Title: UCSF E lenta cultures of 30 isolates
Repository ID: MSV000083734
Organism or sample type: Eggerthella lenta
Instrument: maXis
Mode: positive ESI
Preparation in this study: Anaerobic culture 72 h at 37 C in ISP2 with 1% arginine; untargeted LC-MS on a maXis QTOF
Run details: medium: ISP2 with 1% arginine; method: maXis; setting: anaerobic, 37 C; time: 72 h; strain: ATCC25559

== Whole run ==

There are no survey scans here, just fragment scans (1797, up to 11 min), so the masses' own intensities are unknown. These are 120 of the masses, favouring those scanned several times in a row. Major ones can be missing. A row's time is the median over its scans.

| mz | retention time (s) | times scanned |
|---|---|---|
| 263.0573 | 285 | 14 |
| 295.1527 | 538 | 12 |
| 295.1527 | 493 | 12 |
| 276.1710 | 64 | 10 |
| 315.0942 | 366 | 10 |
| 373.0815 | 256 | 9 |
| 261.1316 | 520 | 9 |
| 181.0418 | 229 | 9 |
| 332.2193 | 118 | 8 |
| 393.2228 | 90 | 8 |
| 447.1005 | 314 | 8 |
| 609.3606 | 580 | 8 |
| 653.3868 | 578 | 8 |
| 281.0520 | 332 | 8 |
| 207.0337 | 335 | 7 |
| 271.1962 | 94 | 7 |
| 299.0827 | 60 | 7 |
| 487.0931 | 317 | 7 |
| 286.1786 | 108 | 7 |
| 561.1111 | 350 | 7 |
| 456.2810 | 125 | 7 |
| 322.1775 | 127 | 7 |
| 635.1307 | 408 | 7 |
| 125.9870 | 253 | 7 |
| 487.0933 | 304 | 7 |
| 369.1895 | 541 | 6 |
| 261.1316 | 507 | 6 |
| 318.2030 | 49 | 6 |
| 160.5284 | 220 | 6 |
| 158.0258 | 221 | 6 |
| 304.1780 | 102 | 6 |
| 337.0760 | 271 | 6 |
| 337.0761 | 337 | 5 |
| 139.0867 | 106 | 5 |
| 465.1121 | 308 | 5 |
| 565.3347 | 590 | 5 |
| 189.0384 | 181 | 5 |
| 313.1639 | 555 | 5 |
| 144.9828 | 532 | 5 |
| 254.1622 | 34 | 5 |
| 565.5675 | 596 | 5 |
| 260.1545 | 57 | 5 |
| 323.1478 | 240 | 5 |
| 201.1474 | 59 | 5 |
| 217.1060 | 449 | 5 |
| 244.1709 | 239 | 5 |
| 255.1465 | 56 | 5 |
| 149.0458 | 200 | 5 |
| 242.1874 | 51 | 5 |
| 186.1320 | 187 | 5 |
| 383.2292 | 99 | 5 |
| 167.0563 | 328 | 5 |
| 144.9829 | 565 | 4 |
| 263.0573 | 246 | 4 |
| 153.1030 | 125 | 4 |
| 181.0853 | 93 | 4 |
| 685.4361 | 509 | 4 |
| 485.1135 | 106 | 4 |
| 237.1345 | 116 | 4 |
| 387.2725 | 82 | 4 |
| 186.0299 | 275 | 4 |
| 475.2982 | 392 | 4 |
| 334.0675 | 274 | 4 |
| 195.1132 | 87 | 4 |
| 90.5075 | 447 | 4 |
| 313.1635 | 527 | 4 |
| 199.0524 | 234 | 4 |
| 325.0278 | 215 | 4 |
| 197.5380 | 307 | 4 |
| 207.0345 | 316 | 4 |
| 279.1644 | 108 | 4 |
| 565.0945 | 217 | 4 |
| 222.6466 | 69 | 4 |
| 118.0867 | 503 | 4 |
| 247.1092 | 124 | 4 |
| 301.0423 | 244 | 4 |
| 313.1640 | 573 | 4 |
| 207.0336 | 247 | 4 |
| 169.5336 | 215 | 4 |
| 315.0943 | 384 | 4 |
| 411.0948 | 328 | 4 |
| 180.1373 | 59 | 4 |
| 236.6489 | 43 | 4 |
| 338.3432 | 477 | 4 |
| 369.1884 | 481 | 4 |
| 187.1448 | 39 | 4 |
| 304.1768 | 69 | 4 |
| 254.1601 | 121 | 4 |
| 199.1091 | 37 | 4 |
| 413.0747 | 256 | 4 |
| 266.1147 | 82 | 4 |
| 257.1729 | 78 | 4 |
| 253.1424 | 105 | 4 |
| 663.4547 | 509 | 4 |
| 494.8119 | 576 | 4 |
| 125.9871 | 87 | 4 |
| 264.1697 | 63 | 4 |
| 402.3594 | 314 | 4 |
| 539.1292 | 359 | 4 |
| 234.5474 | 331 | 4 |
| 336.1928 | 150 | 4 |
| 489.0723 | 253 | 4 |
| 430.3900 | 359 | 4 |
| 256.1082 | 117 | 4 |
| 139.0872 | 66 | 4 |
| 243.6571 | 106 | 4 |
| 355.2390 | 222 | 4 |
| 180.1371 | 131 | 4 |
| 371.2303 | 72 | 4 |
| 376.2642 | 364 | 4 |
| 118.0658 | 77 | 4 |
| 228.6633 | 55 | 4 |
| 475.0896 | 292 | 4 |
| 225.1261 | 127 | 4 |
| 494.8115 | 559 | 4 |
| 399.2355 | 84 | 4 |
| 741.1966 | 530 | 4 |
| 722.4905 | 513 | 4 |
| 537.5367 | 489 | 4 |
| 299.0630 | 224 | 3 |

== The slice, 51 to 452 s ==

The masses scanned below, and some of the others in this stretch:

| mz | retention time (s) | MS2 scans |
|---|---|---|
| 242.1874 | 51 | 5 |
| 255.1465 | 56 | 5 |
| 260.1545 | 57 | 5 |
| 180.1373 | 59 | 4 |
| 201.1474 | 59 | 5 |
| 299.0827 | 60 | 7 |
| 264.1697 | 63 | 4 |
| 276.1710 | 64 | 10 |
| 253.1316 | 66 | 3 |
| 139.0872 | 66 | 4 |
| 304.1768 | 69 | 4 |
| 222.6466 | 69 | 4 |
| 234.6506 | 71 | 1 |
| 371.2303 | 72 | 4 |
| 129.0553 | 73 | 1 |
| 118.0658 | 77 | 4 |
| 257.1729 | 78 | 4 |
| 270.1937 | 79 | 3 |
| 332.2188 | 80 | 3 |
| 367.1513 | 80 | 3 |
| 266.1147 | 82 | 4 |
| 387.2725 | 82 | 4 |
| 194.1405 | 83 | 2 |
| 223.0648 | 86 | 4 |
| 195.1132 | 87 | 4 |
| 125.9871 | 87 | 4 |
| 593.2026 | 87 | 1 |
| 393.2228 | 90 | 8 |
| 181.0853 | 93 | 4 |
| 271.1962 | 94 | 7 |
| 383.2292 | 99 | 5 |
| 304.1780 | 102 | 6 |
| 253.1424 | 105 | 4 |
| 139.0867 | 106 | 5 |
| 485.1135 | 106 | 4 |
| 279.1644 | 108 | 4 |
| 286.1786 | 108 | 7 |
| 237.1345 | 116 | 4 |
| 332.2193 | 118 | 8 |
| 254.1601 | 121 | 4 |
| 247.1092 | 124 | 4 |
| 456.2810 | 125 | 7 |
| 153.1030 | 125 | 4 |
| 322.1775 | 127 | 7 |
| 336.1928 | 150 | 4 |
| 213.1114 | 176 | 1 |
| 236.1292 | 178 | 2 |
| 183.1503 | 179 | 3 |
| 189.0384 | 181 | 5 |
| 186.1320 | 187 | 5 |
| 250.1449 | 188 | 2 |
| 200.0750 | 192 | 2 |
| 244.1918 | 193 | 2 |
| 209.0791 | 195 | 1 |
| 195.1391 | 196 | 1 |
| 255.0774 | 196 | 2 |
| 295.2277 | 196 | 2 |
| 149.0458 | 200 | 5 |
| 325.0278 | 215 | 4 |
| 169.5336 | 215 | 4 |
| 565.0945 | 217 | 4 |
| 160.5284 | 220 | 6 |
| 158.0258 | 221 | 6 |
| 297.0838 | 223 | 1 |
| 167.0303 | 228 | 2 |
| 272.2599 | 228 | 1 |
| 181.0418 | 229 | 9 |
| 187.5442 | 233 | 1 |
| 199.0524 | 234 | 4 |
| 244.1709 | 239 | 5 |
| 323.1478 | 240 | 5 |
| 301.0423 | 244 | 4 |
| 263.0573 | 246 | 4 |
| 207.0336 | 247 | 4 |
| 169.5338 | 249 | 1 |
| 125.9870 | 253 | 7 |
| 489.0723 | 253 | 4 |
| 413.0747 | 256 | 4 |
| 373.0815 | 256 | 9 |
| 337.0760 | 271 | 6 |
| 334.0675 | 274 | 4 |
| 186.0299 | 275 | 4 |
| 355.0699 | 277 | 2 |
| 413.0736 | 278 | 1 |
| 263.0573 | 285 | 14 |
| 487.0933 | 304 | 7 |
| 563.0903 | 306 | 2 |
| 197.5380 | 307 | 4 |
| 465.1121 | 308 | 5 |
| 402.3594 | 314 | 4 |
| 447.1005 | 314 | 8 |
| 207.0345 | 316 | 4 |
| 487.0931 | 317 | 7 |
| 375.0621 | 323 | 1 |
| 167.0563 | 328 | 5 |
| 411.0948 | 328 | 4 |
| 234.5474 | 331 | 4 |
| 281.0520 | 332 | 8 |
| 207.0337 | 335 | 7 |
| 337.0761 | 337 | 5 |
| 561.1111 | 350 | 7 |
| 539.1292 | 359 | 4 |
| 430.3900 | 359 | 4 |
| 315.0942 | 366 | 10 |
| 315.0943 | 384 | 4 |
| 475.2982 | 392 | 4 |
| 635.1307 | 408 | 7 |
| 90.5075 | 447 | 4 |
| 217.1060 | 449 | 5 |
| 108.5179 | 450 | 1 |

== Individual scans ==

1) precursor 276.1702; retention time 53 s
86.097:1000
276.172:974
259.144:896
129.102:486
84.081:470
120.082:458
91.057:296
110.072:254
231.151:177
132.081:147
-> Best ion formula, uncertain: C15H22N3O2+. (p = 0.58).
Annotated peaks:
276.172: precursor
259.144: C15H19N2O2+ (NH3 lost)
231.151: C14H19N2O+ (CH3NO lost)
132.081: C9H10N+
129.102: C6H13N2O+
120.082: C8H10N+
110.072: C5H8N3+
86.097: C5H12N+
84.081: C5H10N+

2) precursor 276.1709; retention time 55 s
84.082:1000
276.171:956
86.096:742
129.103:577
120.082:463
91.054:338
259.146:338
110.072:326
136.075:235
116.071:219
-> Likely formula C15H21N3O2 ([M+H]+, ion C15H22N3O2+). (p = 0.71).
Annotated peaks:
276.171: precursor
129.103: C6H13N2O+
120.082: C8H10N+
116.071: C5H10NO2+
110.072: C5H8N3+
91.054: C7H7+
86.096: C5H12N+
84.082: C5H10N+

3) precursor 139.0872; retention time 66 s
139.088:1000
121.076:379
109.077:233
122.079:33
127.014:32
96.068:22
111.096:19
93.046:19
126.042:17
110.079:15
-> Likely formula C7H10N2O ([M+H]+, ion C7H11N2O+). This scan alone may not settle the call. (p = 0.92).
Annotated peaks:
139.088: precursor
121.076: C7H9N2+ (H2O lost)
109.077: C6H9N2+ (CH2O lost)
93.046: C5H5N2+ (C2H6O lost)
Ranked candidates for C7H10N2O [M+H]+:
2-(3-methylpyrazin-2-yl)ethanol, Cc1nccnc1CCO 14%
none of these 86%

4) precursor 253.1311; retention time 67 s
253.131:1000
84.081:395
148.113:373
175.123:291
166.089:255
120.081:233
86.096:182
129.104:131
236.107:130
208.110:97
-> Losses from the precursor: CH3NO to 208.110. Low-mass fragments fit 148.113 C10H14N+, 120.081 C8H10N+, 86.096 C5H12N+, 84.081 C5H10N+. Formula candidates: C11H17N4O3+ 0.44.

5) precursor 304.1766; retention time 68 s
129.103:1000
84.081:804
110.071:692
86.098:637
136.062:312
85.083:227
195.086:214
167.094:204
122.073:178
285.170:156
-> Tentatively N=C(N)NCCCC1NC(=O)C(Cc2ccccc2)NC1=O or a related isomer (C15H21N5O2, [M+H]+). This scan alone may not settle the call. (p = 0.59).
Annotated peaks:
136.062: C5H6N5+
129.103: C6H13N2O+
122.073: C8H10O+•
110.071: C5H8N3+
86.098: C5H12N+
84.081: C5H10N+

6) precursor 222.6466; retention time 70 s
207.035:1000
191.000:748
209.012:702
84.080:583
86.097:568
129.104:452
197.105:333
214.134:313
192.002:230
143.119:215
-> Unknown.

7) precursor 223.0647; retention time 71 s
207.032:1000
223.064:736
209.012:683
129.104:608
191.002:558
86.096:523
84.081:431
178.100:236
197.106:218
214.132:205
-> Low-mass fragments fit 84.081 C5H10N+.

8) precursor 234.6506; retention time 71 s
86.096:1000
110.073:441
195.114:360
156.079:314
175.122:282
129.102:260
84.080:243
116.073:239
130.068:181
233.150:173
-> Unassigned.

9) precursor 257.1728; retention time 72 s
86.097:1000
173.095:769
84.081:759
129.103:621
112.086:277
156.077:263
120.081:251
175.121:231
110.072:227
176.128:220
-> Low-mass fragments fit 120.081 C8H10N+, 86.097 C5H12N+, 84.081 C5H10N+.

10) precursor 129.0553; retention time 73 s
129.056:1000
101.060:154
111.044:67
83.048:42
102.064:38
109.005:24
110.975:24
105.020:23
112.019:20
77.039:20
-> Likely formula C6H8O3 ([M+H]+, ion C6H9O3+). This scan alone may not settle the call. (p = 0.83).
Annotated peaks:
129.056: precursor
111.044: C6H7O2+ (H2O lost)
101.060: C5H9O2+ (CO lost)
83.048: C5H7O+ (CH2O2 lost)
Ranked candidates for C6H8O3 [M+H]+:
Sotolon, CC1=C(O)C(=O)OC1C 5%
5-acetyloxolan-2-one, CC(=O)C1CCC(=O)O1 3%
5-hydroxy-6-methyl-4H-pyran-3-one, CC1=C(O)CC(=O)CO1 3%
none of these 89%

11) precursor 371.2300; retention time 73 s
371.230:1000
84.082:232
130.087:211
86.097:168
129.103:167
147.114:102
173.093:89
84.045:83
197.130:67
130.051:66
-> Ion formula C17H31N4O5+; adduct and structure open. This scan alone may not settle the call. (p = 0.91).
Annotated peaks:
371.230: precursor
197.130: C10H17N2O2+
173.093: C7H13N2O3+
147.114: C6H15N2O2+
130.087: C6H12NO2+
130.051: C5H8NO3+
129.103: C6H13N2O+
86.097: C5H12N+
84.082: C5H10N+
84.045: C4H6NO+

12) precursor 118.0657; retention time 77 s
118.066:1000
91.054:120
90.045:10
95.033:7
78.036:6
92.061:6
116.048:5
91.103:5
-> Ion formula C8H8N+; adduct and structure open. This scan alone may not settle the call. (p = 0.98).
Annotated peaks:
118.066: precursor
91.054: C7H7+ (HCN lost)

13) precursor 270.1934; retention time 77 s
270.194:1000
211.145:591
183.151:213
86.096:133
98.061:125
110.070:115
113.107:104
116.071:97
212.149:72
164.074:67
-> Likely formula C12H23N5O2 ([M+H]+, ion C12H24N5O2+). This scan alone may not settle the call. (p = 0.70).
Annotated peaks:
270.194: precursor
211.145: C11H19N2O2+ (CH5N3 lost)
116.071: C5H10NO2+
113.107: C6H13N2+
98.061: C5H8NO+
86.096: C5H12N+
Ranked candidates for C12H23N5O2 [M+H]+:
cyclo(L-Leu-Arg), CC(C)CC1NC(=O)C(CCCNC(=N)N)NC1=O 24%
CCC(C)C1NC(=O)C(CCCNC(=N)N)NC1=O (in silico) 3%
none of these 73%

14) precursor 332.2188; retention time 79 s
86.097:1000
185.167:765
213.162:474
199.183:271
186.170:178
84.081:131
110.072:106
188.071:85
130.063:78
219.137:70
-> Ion formula C15H30N3O5+; adduct and structure open. This scan alone may not settle the call. Some main peaks are unassigned, so the spectrum may be mixed.

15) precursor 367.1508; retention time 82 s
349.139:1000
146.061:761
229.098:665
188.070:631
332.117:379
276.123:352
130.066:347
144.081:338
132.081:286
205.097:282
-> [M+H]+ of C17H22N2O7; best candidate, uncertain: 1-beta-D-Glucopyranosyl-L-tryptophan, NC(Cc1cn(C2OC(CO)C(O)C(O)C2O)c2ccccc12)C(=O)O. (p = 0.67). Class: Nucleoside and nucleotide analogues.
Annotated peaks:
349.139: C17H21N2O6+ (H2O lost)
276.123: C15H18NO4+ (C2H5NO3 lost)
229.098: C13H13N2O2+
205.097: C11H13N2O2+
146.061: C9H8NO+
144.081: C10H10N+
132.081: C9H10N+
130.066: C9H8N+
Ranked candidates for C17H22N2O7 [M+H]+:
1-beta-D-Glucopyranosyl-L-tryptophan, NC(Cc1cn(C2OC(CO)C(O)C(O)C2O)c2ccccc12)C(=O)O 67%
Tryptophan 2-C-mannoside, NC(Cc1c(C2OC(CO)C(O)C(O)C2O)[nH]c2ccccc12)C(=O)O 9%
none of these 24%

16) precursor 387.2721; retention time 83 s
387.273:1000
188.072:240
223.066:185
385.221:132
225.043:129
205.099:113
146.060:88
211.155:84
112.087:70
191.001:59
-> Ion formula C17H35N6O4+; adduct and structure open. This scan alone may not settle the call.

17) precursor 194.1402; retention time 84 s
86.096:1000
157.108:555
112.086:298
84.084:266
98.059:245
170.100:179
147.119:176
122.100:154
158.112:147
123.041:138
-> Best ion formula, uncertain: C9H16N5+. This scan alone may not settle the call. Some main peaks are unassigned, so the spectrum may be mixed.

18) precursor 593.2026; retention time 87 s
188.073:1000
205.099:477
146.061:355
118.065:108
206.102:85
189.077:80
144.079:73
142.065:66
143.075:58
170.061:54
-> Low-mass fragments fit 142.065 C10H8N+, 118.065 C8H8N+.

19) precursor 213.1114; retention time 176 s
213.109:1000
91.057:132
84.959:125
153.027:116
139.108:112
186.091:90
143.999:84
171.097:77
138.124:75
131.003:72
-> Unassigned.

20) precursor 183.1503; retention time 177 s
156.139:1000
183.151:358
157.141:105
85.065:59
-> Likely formula C10H18N2O ([M+H]+, ion C10H19N2O+). (p = 0.98).
Annotated peaks:
183.151: precursor
156.139: C9H18NO+ (HCN lost)
85.065: C5H9O+ (C5H10N2 lost)

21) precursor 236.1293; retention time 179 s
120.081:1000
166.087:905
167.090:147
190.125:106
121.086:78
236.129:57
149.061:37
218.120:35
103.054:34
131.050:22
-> [M+H]+ of Phe-C4:0 (C13H17NO3); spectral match. CCCC(=O)NC(Cc1ccccc1)C(=O)O.
Annotated peaks:
236.129: precursor
166.087: C9H12NO2+ from *NC(Cc1ccccc1)C(=O)O
131.050: C9H7O+
120.081: C8H10N+ phenylalanine immonium
103.054: C8H7+

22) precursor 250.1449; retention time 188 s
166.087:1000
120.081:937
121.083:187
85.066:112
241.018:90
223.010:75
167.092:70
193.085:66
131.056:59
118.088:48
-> Ion formula C14H20NO3+; adduct and structure open. (p = 1.00). Class: Carboxylic acids and derivatives.
Annotated peaks:
193.085: C11H13O3+ (C3H7N lost)
166.087: C9H12NO2+ (C5H8O lost)
120.081: C8H10N+
85.066: C5H9O+

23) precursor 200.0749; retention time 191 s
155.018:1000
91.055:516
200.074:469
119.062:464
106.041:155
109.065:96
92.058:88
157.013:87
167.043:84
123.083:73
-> Ion formula C9H14NO2S+; adduct and structure open. This scan alone may not settle the call. Some main peaks are unassigned, so the spectrum may be mixed.

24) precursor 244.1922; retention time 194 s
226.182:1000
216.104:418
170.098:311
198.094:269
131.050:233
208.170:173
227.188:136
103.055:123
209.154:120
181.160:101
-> Likely formula C13H25NO3 ([M+H]+, ion C13H26NO3+). (p = 0.90).
Annotated peaks:
226.182: C13H24NO2+ (H2O lost)
209.154: C13H21O2+ (H2O + NH3 lost)
208.170: C13H22NO+ (2 H2O lost)
181.160: C12H21O+ (CH5NO2 lost)
103.055: C8H7+

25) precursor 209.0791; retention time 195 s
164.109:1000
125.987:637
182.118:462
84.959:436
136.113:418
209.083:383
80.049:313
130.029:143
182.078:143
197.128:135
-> Low-mass fragments fit 80.049 C5H6N+.

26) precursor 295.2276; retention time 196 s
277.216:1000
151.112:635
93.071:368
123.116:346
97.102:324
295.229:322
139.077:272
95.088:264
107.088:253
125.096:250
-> Ion formula C18H31O3+; adduct and structure open.

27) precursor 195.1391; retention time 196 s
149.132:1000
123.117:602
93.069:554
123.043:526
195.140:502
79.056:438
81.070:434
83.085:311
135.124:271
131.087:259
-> Losses from the precursor: CH2O2 to 149.132. Low-mass fragments fit 149.132 C11H17+, 123.117 C9H15+, 93.069 C7H9+, 83.085 C6H11+, 81.070 C6H9+.

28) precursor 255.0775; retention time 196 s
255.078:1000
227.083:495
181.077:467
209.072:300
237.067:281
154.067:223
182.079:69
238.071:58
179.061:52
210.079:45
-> Likely formula C14H10N2O3 ([M+H]+, ion C14H11N2O3+). (p = 0.96).
Annotated peaks:
255.078: precursor
237.067: C14H9N2O2+ (H2O lost)
227.083: C13H11N2O2+ (CO lost)
209.072: C13H9N2O+ (CH2O2 lost)
181.077: C12H9N2+ (C2H2O3 lost)
179.061: C12H7N2+ (C2H4O3 lost)
Ranked candidates for C14H10N2O3 [M+H]+:
9H-Pyrido(3,4-b)indole-3-carboxylic acid, 1-acetyl-, CC(=O)c1nc(C(=O)O)cc2c1[nH]c1ccccc12 15%
O=C(O)c1cc2c([nH]c3ccccc32)c(C=CO)n1 (in silico) 10%
none of these 75%

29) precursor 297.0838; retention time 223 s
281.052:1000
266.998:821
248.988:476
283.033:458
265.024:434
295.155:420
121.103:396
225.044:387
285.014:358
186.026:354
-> Reads as siloxane background ion. This scan alone may not settle the call. (p = 0.93)

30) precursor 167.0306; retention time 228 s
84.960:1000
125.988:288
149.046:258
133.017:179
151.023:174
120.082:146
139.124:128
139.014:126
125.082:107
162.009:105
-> Unknown.

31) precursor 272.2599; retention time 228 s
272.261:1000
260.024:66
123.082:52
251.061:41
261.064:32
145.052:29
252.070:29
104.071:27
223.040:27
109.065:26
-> Best ion formula, uncertain: C16H34NO2+. This scan alone may not settle the call.

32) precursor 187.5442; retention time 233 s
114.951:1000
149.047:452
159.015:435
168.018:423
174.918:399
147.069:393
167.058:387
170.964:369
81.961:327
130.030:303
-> No annotation.

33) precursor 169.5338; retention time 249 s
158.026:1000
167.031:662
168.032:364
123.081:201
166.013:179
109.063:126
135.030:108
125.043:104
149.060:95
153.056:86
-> Unknown.

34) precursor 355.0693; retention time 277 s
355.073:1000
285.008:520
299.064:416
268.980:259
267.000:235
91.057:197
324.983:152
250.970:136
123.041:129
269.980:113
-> Unknown.

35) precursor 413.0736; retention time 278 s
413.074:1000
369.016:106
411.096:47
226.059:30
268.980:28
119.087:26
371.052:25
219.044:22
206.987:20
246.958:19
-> Low-mass fragments fit 119.087 C9H11+.

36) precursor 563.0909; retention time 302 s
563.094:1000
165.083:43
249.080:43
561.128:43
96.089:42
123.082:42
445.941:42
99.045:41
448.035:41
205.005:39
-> Formula only (level 4): ion C20H21BrFN10O4+; adduct uncertain.
Annotated peaks:
563.094: precursor
448.035: C16H15BrN7O4+
165.083: C9H10FN2+
123.082: C5H12FO2+
99.045: C5H7O2+

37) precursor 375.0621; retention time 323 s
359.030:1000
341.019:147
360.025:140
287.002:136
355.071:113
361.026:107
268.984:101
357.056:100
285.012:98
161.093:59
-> Formula candidates: C12H15N4O8S+ 0.10.

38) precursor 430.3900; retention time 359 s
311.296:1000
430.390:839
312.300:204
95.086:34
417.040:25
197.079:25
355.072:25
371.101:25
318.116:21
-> Ion formula C25H52NO4+; adduct and structure open. (p = 0.92).
Annotated peaks:
430.390: precursor
311.296: C20H39O2+

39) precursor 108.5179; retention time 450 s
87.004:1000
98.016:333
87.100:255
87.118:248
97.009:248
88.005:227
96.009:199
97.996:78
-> No annotation.

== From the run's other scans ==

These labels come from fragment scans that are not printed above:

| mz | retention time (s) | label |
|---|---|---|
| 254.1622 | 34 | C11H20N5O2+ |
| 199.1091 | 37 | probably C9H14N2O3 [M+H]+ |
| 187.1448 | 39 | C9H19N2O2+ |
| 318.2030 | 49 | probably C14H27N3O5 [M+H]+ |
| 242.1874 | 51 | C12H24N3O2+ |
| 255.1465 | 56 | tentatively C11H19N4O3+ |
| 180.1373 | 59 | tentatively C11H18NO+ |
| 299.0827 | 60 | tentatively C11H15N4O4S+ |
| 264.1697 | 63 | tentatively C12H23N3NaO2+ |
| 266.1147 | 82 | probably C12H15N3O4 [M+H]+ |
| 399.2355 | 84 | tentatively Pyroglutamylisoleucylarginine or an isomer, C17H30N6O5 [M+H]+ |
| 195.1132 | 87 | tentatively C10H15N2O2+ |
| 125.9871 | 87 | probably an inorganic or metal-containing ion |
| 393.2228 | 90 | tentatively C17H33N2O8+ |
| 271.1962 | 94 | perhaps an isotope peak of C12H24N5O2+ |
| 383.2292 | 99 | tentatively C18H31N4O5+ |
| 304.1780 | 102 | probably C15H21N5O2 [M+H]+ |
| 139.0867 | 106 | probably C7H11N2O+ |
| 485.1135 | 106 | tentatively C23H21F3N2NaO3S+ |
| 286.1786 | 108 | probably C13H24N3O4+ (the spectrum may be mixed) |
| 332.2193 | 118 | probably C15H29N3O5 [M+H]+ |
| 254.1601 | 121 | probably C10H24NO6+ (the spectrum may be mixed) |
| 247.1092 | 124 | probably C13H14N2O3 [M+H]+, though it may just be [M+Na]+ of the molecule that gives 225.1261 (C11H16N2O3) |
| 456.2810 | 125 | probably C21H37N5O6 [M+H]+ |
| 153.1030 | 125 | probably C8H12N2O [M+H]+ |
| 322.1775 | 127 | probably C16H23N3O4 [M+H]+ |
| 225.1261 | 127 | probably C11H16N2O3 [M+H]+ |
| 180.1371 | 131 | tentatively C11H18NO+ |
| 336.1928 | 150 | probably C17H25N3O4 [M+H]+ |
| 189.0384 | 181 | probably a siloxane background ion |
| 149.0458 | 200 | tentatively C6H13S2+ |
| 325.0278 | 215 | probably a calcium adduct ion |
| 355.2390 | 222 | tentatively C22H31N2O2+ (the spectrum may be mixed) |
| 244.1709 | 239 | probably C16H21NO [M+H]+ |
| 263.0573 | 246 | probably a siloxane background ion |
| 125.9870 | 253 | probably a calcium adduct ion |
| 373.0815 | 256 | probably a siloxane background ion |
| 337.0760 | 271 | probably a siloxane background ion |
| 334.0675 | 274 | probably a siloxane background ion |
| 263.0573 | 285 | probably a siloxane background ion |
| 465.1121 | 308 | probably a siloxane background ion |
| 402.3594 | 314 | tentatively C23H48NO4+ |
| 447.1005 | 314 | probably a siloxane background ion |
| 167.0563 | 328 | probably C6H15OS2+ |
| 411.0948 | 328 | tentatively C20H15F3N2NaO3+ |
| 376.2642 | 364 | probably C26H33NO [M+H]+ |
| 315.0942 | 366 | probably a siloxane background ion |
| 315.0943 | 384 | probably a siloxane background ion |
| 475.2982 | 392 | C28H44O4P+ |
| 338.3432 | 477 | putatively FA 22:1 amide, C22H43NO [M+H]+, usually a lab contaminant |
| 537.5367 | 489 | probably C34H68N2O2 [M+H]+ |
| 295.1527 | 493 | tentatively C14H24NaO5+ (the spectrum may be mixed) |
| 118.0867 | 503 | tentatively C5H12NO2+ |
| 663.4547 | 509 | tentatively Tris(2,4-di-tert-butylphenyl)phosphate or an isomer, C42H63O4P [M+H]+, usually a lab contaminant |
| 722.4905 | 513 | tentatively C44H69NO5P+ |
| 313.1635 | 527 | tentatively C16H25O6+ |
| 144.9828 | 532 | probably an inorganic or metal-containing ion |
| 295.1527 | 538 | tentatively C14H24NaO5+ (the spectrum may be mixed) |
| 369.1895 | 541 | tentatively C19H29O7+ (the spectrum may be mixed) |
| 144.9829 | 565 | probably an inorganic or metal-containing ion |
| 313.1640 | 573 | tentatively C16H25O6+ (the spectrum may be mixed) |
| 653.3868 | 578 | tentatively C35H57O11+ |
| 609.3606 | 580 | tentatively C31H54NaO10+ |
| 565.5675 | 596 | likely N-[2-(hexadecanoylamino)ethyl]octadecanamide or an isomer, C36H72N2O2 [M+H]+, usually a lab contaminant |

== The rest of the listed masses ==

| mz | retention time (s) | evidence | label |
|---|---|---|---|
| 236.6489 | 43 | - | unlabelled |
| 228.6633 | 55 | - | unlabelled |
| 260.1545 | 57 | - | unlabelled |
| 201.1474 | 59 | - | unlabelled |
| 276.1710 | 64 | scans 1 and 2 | probably C15H21N3O2 [M+H]+ |
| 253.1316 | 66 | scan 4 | unlabelled |
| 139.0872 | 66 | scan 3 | probably C7H10N2O [M+H]+ |
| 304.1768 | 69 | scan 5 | tentatively N=C(N)NCCCC1NC(=O)C(Cc2ccccc2)NC1=O or an isomer, C15H21N5O2 [M+H]+ |
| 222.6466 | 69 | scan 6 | unlabelled |
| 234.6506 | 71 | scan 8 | unlabelled |
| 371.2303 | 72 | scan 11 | probably C17H31N4O5+ |
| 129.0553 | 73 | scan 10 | probably C6H8O3 [M+H]+ |
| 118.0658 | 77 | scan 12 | probably C8H8N+ |
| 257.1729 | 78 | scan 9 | unlabelled |
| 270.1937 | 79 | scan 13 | probably C12H23N5O2 [M+H]+ |
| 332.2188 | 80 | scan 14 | probably C15H30N3O5+ (the spectrum may be mixed) |
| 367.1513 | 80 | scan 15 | tentatively 1-beta-D-Glucopyranosyl-L-tryptophan, C17H22N2O7 [M+H]+ |
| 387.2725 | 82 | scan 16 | probably C17H35N6O4+ |
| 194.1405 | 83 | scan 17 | tentatively C9H16N5+ (the spectrum may be mixed) |
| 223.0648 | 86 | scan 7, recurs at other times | unlabelled (perhaps background, or a peak's tail) |
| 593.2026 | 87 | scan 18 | unlabelled |
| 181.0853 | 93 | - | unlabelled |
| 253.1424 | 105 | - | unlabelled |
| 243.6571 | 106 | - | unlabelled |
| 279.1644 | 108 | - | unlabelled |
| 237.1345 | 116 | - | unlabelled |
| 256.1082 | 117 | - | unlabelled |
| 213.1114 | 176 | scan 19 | unlabelled |
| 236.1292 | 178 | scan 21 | putatively Phe-C4:0, C13H17NO3 [M+H]+ |
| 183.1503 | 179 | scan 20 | probably C10H18N2O [M+H]+ |
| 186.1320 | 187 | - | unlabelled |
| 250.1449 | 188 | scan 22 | C14H20NO3+ |
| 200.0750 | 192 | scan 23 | probably C9H14NO2S+ (the spectrum may be mixed) |
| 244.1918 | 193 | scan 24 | probably C13H25NO3 [M+H]+ |
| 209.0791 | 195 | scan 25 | unlabelled |
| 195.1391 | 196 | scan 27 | unlabelled |
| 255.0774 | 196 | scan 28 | probably C14H10N2O3 [M+H]+ |
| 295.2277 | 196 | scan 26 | probably C18H31O3+ |
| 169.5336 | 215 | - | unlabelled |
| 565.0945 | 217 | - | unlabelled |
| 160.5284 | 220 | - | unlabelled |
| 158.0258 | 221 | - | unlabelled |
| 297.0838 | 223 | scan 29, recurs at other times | probably a siloxane background ion (perhaps background, or a peak's tail) |
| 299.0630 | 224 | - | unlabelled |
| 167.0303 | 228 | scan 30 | unlabelled |
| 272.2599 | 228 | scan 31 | tentatively C16H34NO2+ |
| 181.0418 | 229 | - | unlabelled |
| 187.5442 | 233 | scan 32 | unlabelled |
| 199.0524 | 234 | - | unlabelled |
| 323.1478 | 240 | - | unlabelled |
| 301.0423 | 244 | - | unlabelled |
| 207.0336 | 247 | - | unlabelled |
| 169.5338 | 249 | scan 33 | unlabelled |
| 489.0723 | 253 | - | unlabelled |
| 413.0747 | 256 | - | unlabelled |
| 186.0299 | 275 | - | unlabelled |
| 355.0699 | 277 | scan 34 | unlabelled |
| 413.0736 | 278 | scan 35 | unlabelled |
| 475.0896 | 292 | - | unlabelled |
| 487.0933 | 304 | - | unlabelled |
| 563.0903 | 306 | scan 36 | C20H21BrFN10O4+ |
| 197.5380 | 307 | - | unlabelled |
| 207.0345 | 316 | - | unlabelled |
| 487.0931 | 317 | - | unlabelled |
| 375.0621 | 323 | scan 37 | unlabelled |
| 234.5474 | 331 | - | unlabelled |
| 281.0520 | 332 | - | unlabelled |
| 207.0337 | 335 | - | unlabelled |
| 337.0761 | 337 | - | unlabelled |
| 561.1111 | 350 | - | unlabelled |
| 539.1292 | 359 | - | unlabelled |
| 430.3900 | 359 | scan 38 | C25H52NO4+ |
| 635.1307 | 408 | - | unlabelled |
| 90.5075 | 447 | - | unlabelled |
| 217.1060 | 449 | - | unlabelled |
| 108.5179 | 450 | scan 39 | unlabelled |
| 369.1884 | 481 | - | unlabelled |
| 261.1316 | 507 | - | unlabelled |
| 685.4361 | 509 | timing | probably [M+Na]+ of the molecule that gives 663.4547 (tentatively Tris(2,4-di-tert-butylphenyl)phosphate or an isomer), usually a lab contaminant |
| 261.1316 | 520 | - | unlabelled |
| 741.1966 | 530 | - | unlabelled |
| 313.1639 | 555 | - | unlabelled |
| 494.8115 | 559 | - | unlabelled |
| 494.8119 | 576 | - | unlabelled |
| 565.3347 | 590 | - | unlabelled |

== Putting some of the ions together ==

- At 509 s, 2 masses probably come from one molecule, tentatively Tris(2,4-di-tert-butylphenyl)phosphate or an isomer (C42H63O4P), usually a lab contaminant: 663.4547 [M+H]+ and 685.4361 [M+Na]+.